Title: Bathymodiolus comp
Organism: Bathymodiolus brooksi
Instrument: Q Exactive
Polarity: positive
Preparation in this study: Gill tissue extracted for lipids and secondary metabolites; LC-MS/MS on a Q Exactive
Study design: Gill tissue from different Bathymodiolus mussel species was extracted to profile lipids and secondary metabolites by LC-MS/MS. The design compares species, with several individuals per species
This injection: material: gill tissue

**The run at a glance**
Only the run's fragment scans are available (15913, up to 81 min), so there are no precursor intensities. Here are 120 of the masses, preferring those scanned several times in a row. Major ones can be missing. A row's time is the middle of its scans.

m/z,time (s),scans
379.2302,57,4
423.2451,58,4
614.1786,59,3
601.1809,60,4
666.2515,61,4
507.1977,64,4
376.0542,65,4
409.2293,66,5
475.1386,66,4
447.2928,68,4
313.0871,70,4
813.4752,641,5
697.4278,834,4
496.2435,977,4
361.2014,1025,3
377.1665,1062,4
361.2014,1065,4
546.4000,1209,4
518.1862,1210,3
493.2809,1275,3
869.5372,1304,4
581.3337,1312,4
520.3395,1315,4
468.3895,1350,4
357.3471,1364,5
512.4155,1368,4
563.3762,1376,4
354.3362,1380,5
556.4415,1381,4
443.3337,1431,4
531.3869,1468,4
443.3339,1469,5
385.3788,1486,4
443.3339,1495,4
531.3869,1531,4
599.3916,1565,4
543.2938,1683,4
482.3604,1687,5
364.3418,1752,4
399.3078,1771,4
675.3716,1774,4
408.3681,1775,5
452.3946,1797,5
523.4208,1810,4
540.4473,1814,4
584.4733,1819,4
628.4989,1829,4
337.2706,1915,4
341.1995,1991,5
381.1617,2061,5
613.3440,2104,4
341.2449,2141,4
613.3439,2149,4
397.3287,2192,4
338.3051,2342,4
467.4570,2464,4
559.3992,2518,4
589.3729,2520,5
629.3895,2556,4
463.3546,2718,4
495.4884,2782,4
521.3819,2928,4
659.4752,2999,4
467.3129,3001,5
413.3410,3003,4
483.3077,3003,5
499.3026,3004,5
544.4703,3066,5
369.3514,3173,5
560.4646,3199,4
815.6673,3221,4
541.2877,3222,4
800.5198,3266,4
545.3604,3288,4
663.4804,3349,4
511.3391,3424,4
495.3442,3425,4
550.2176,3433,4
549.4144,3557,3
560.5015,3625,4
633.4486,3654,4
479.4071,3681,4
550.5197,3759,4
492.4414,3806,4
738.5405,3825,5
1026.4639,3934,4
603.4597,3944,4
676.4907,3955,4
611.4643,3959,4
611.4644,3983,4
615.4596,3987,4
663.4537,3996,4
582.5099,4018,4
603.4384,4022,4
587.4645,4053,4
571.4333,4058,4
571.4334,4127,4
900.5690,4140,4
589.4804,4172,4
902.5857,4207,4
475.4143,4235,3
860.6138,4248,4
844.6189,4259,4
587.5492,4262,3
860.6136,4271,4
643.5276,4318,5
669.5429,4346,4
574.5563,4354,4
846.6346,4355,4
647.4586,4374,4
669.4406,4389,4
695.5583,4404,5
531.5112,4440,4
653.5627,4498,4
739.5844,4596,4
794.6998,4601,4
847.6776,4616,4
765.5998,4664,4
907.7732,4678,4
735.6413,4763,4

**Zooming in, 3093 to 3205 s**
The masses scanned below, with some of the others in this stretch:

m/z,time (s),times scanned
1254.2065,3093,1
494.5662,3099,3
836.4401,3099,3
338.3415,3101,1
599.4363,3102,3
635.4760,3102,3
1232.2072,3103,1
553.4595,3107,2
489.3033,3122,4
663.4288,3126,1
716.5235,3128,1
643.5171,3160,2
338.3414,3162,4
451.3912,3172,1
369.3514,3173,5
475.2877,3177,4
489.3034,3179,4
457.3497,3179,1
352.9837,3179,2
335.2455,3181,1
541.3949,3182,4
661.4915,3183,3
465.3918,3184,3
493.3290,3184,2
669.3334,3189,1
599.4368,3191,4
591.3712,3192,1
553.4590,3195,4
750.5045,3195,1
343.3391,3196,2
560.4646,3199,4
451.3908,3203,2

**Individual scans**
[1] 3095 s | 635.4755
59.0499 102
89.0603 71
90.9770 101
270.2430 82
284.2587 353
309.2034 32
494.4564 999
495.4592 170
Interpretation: Ion formula probably C33H68N2O7P+.

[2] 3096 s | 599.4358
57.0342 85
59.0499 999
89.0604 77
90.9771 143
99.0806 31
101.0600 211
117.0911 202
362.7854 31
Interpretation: [M+H]+ of C30H62O11; a weak lead is CC(O)COC(C)COC(C)COC(C)COC(C)COCC(C)OCC(C)OCC(C)OCC(C)OCC(C)O or something close to it. Confidence 0.52. Class: Organooxygen compounds.
Peak assignments: m/z 57.0342 C3H5O+; m/z 59.0499 C3H7O+; m/z 89.0604 C4H9O2+; m/z 101.0600 C5H9O2+; m/z 117.0911 C6H13O2+

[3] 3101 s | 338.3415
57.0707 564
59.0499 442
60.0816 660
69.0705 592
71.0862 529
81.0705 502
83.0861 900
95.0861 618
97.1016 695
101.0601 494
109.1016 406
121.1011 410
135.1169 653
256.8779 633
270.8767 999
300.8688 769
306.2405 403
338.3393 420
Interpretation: Ion formula C22H44NO+; adduct and structure open. Confidence 0.99.
Peak assignments: m/z 57.0707 C4H9+; m/z 59.0499 C3H7O+; m/z 60.0816 C3H10N+; m/z 69.0705 C5H9+; m/z 71.0862 C5H11+; m/z 81.0705 C6H9+; m/z 83.0861 C6H11+; m/z 95.0861 C7H11+; m/z 97.1016 C7H13+; m/z 109.1016 C8H13+; m/z 121.1011 C9H13+; m/z 135.1169 C10H15+; m/z 338.3393 C22H44NO+ precursor

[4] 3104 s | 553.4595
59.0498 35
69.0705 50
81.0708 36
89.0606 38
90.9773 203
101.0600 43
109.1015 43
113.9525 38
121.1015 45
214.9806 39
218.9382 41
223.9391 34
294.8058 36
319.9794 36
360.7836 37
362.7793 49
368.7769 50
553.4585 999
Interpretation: Low-mass fragments fit 121.1015 C9H13+, 109.1015 C8H13+, 101.0600 C5H9O2+, 69.0705 C5H9+, 59.0498 C3H7O+.

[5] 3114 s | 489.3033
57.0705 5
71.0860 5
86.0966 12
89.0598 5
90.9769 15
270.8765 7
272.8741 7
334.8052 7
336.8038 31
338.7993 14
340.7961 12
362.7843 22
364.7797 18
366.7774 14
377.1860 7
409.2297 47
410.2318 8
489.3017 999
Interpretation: Low-mass fragments fit 89.0598 C4H9O2+, 86.0966 C5H12N+, 71.0860 C5H11+, 57.0705 C4H9+. Commonly read as 86.0966 (leucine or isoleucine immonium), though other structures fit.

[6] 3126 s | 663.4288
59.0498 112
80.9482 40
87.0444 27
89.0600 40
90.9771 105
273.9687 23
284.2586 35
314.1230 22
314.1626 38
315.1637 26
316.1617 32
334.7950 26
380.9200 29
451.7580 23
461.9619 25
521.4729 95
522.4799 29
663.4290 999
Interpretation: Low-mass fragments fit 89.0600 C4H9O2+, 87.0444 C4H7O2+, 59.0498 C3H7O+. Commonly read as 89.0600 (polyethylene glycol unit), though other structures fit.

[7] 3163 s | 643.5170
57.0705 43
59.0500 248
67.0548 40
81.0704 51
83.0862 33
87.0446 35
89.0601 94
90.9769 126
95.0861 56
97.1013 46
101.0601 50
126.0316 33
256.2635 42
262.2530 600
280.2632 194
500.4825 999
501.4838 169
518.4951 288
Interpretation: Ion formula C36H72N2O5P+; adduct and structure open.

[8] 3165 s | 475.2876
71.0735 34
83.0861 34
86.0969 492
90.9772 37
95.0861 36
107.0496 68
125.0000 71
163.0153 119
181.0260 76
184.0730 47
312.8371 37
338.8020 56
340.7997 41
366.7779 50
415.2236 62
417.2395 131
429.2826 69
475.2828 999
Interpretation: Precursor loses CH2O2 to 429.2826. Low-mass fragments fit 107.0496 C7H7O+, 95.0861 C7H11+, 86.0969 C5H12N+, 83.0861 C6H11+.

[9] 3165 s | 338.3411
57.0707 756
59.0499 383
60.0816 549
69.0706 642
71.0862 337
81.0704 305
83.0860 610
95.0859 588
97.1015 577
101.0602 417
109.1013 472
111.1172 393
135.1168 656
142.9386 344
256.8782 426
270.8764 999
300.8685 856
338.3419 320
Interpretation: Ion formula C22H44NO+; adduct and structure open. Confidence 0.99.
Peak assignments: m/z 57.0707 C4H9+; m/z 59.0499 C3H7O+; m/z 60.0816 C3H10N+; m/z 69.0706 C5H9+; m/z 71.0862 C5H11+; m/z 81.0704 C6H9+; m/z 83.0860 C6H11+; m/z 95.0859 C7H11+; m/z 97.1015 C7H13+; m/z 109.1013 C8H13+; m/z 111.1172 C8H15+; m/z 135.1168 C10H15+; m/z 338.3419 C22H44NO+ precursor

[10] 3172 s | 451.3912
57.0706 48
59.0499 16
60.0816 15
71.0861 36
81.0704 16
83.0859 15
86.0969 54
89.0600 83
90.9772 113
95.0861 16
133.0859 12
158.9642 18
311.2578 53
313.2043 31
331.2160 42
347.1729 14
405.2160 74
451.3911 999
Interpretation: Low-mass fragments fit 133.0859 C6H13O3+, 95.0861 C7H11+, 89.0600 C4H9O2+, 86.0969 C5H12N+, 83.0859 C6H11+, 81.0704 C6H9+, 71.0861 C5H11+. Commonly read as 89.0600 (polyethylene glycol unit), 86.0969 (leucine or isoleucine immonium), though other structures fit.

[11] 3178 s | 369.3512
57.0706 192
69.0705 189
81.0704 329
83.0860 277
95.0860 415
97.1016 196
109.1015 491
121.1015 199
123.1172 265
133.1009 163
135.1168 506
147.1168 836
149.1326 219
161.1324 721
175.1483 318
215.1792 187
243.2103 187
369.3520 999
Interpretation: [M+H-2H2O]+ of C27H48O2; a weak lead is 5-beta-cholestan-3-beta,6-beta-diol, CC(C)CCCC(C)C1CCC2C3CC(O)C4CC(O)CCC4(C)C3CCC12C or something close to it. Confidence 0.67. Class: Steroids and steroid derivatives.
Peak assignments: m/z 57.0706 C4H9+; m/z 69.0705 C5H9+; m/z 81.0704 C6H9+; m/z 83.0860 C6H11+; m/z 95.0860 C7H11+; m/z 97.1016 C7H13+; m/z 109.1015 C8H13+; m/z 121.1015 C9H13+; m/z 123.1172 C9H15+; m/z 133.1009 C10H13+; m/z 135.1168 C10H15+; m/z 147.1168 C11H15+; m/z 149.1326 C11H17+; m/z 161.1324 C12H17+; m/z 175.1483 C13H19+; m/z 215.1792 C16H23+; m/z 369.3520 C27H45+ precursor

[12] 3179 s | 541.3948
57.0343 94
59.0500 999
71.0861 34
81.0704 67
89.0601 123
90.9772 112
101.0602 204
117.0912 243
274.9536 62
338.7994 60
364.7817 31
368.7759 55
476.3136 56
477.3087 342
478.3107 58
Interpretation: [M+H]+ of C27H56O10; best candidate, uncertain: PPG (9), CC(O)COC(C)COC(C)COC(C)COC(C)COC(C)COC(C)COC(C)COC(C)CO. Confidence 0.61. Class: Organooxygen compounds.
Chance of each structure for C27H56O10 [M+H]+: PPG (9), CC(O)COC(C)COC(C)COC(C)COC(C)COC(C)COC(C)COC(C)COC(C)CO: 0.61; something else: 0.39
Peak assignments: m/z 57.0343 C3H5O+; m/z 59.0500 C3H7O+; m/z 81.0704 C6H9+; m/z 89.0601 C4H9O2+; m/z 101.0602 C5H9O2+; m/z 117.0912 C6H13O2+

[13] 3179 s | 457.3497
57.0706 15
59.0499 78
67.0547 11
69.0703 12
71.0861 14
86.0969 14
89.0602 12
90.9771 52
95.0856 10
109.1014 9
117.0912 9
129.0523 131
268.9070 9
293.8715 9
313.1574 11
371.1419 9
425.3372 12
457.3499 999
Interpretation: Low-mass fragments fit 117.0912 C6H13O2+, 109.1014 C8H13+, 95.0856 C7H11+, 89.0602 C4H9O2+, 86.0969 C5H12N+, 71.0861 C5H11+, 69.0703 C5H9+, 67.0547 C5H7+.

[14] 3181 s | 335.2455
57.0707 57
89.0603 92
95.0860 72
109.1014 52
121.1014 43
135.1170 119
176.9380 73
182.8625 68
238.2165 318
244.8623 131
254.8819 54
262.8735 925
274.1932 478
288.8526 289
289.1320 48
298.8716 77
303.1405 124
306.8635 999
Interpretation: Low-mass fragments fit 135.1170 C10H15+, 109.1014 C8H13+, 95.0860 C7H11+, 89.0603 C4H9O2+.

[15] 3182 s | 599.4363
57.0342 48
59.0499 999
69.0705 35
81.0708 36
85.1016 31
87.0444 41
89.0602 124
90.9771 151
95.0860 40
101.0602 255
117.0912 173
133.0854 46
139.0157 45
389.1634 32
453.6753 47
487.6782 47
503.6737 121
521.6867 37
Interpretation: [M+H]+ of C30H62O11; a weak lead is CC(O)COC(C)COC(C)COC(C)COC(C)COCC(C)OCC(C)OCC(C)OCC(C)OCC(C)O or something close to it. Confidence 0.52. Class: Organooxygen compounds.
Peak assignments: m/z 57.0342 C3H5O+; m/z 59.0499 C3H7O+; m/z 87.0444 C4H7O2+; m/z 89.0602 C4H9O2+; m/z 101.0602 C5H9O2+; m/z 117.0912 C6H13O2+; m/z 133.0854 C6H13O3+

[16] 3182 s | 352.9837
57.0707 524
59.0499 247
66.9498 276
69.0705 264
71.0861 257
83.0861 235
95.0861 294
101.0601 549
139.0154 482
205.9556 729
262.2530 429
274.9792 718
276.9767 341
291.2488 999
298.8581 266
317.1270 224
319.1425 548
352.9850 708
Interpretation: Low-mass fragments fit 101.0601 C5H9O2+, 95.0861 C7H11+, 83.0861 C6H11+, 71.0861 C5H11+, 69.0705 C5H9+.

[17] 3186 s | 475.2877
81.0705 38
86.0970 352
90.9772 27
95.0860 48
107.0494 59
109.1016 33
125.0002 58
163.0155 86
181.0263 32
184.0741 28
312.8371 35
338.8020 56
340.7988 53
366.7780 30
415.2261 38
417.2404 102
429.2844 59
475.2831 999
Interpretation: Precursor loses CH2O2 to 429.2844. Low-mass fragments fit 109.1016 C8H13+, 107.0494 C7H7O+, 95.0860 C7H11+, 86.0970 C5H12N+, 81.0705 C6H9+.

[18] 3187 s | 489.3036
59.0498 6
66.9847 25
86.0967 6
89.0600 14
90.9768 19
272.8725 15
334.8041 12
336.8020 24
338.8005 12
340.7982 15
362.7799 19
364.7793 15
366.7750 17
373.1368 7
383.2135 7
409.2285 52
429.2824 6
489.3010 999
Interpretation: Low-mass fragments fit 89.0600 C4H9O2+, 86.0967 C5H12N+, 59.0498 C3H7O+. Commonly read as 89.0600 (polyethylene glycol unit), though other structures fit.

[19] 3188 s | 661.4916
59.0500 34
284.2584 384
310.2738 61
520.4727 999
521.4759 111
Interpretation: Likely formula C35H69N2O7P ([M+H]+, ion C35H70N2O7P+). Confidence 0.84.
Peak assignments: m/z 284.2584 C17H34NO2+; m/z 520.4727 C33H62NO3+

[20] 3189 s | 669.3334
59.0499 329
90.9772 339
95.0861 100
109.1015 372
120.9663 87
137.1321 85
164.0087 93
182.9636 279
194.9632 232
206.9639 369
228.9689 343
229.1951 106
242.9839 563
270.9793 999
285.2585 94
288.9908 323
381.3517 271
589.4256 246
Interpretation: Low-mass fragments fit 109.1015 C8H13+, 95.0861 C7H11+.

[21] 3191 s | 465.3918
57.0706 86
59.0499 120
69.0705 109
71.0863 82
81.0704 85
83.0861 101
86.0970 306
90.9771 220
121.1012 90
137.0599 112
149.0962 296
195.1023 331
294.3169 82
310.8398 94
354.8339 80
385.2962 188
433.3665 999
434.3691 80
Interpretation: Precursor loses CH4O to 433.3665. Low-mass fragments fit 149.0962 C10H13O+, 121.1012 C9H13+, 86.0970 C5H12N+, 83.0861 C6H11+, 81.0704 C6H9+, 69.0705 C5H9+. Commonly read as 86.0970 (leucine or isoleucine immonium), though other structures fit.

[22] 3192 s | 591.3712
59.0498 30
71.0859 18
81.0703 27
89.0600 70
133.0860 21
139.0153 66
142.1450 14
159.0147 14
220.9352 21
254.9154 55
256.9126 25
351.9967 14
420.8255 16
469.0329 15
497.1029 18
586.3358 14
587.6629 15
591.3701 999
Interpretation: Low-mass fragments fit 133.0860 C6H13O3+, 89.0600 C4H9O2+, 81.0703 C6H9+, 71.0859 C5H11+. Commonly read as 133.0860 (polyethylene glycol unit), 89.0600 (polyethylene glycol unit), though other structures fit.

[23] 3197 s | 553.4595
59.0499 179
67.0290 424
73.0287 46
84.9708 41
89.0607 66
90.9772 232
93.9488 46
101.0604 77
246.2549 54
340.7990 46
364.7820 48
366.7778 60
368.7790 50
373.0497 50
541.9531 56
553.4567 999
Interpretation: Low-mass fragments fit 101.0604 C5H9O2+, 73.0287 C3H5O2+, 67.0290 C3H3N2+.

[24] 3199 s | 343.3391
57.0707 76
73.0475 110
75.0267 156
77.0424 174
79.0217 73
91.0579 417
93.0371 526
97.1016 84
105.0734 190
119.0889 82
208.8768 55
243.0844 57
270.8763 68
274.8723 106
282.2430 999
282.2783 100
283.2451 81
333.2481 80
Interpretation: Low-mass fragments fit 97.1016 C7H13+.

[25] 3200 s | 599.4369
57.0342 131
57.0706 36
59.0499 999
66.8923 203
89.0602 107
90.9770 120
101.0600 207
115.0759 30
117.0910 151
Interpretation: [M+H]+ of C30H62O11; a weak lead is CC(O)COC(C)COC(C)COC(C)COC(C)COCC(C)OCC(C)OCC(C)OCC(C)OCC(C)O or something close to it. Confidence 0.52. Class: Organooxygen compounds.
Peak assignments: m/z 57.0342 C3H5O+; m/z 59.0499 C3H7O+; m/z 89.0602 C4H9O2+; m/z 101.0600 C5H9O2+; m/z 117.0910 C6H13O2+

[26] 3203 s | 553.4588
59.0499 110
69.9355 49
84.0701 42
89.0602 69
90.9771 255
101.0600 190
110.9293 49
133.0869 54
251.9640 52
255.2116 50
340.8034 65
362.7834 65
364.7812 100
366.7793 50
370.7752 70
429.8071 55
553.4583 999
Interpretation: Low-mass fragments fit 101.0600 C5H9O2+, 89.0602 C4H9O2+. Commonly read as 89.0602 (polyethylene glycol unit), though other structures fit.

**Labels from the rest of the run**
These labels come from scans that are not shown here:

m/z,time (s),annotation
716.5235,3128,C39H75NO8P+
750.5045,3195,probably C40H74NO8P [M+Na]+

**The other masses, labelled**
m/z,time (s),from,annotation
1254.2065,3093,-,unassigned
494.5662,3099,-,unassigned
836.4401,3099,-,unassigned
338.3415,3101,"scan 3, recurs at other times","C22H44NO+ (perhaps background, or a peak's tail)"
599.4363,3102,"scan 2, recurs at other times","tentatively CC(O)COC(C)COC(C)COC(C)COC(C)COCC(C)OCC(C)OCC(C)OCC(C)OCC(C)O or an isomer, C30H62O11 [M+H]+, usually a lab contaminant (perhaps background, or a peak's tail)"
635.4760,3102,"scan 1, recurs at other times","tentatively C33H68N2O7P+ (perhaps background, or a peak's tail)"
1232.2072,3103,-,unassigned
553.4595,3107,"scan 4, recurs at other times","unassigned (perhaps background, or a peak's tail)"
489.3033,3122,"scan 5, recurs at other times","unassigned (perhaps background, or a peak's tail)"
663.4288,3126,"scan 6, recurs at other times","unassigned (perhaps background, or a peak's tail)"
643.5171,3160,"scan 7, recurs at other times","probably C36H72N2O5P+ (perhaps background, or a peak's tail)"
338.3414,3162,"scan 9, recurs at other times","C22H44NO+ (perhaps background, or a peak's tail)"
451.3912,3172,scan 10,unassigned
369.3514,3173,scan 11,"tentatively 5-beta-cholestan-3-beta,6-beta-diol or an isomer, C27H48O2 [M+H-2H2O]+"
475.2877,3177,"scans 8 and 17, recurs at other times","unassigned (perhaps background, or a peak's tail)"
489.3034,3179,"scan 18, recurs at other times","unassigned (perhaps background, or a peak's tail)"
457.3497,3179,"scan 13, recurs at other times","unassigned (perhaps background, or a peak's tail)"
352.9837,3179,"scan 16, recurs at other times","unassigned (perhaps background, or a peak's tail)"
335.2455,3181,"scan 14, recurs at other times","unassigned (perhaps background, or a peak's tail)"
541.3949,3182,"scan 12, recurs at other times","tentatively PPG (9), C27H56O10 [M+H]+, usually a lab contaminant (perhaps background, or a peak's tail)"
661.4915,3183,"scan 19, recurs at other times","probably C35H69N2O7P [M+H]+ (perhaps background, or a peak's tail)"
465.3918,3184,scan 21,unassigned
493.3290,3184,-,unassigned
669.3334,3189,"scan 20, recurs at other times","unassigned (perhaps background, or a peak's tail)"
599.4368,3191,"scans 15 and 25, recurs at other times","tentatively CC(O)COC(C)COC(C)COC(C)COC(C)COCC(C)OCC(C)OCC(C)OCC(C)OCC(C)O or an isomer, C30H62O11 [M+H]+, usually a lab contaminant (perhaps background, or a peak's tail)"
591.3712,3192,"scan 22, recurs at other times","unassigned (perhaps background, or a peak's tail)"
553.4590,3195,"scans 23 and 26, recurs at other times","unassigned (perhaps background, or a peak's tail)"
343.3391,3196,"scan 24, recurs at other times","unassigned (perhaps background, or a peak's tail)"
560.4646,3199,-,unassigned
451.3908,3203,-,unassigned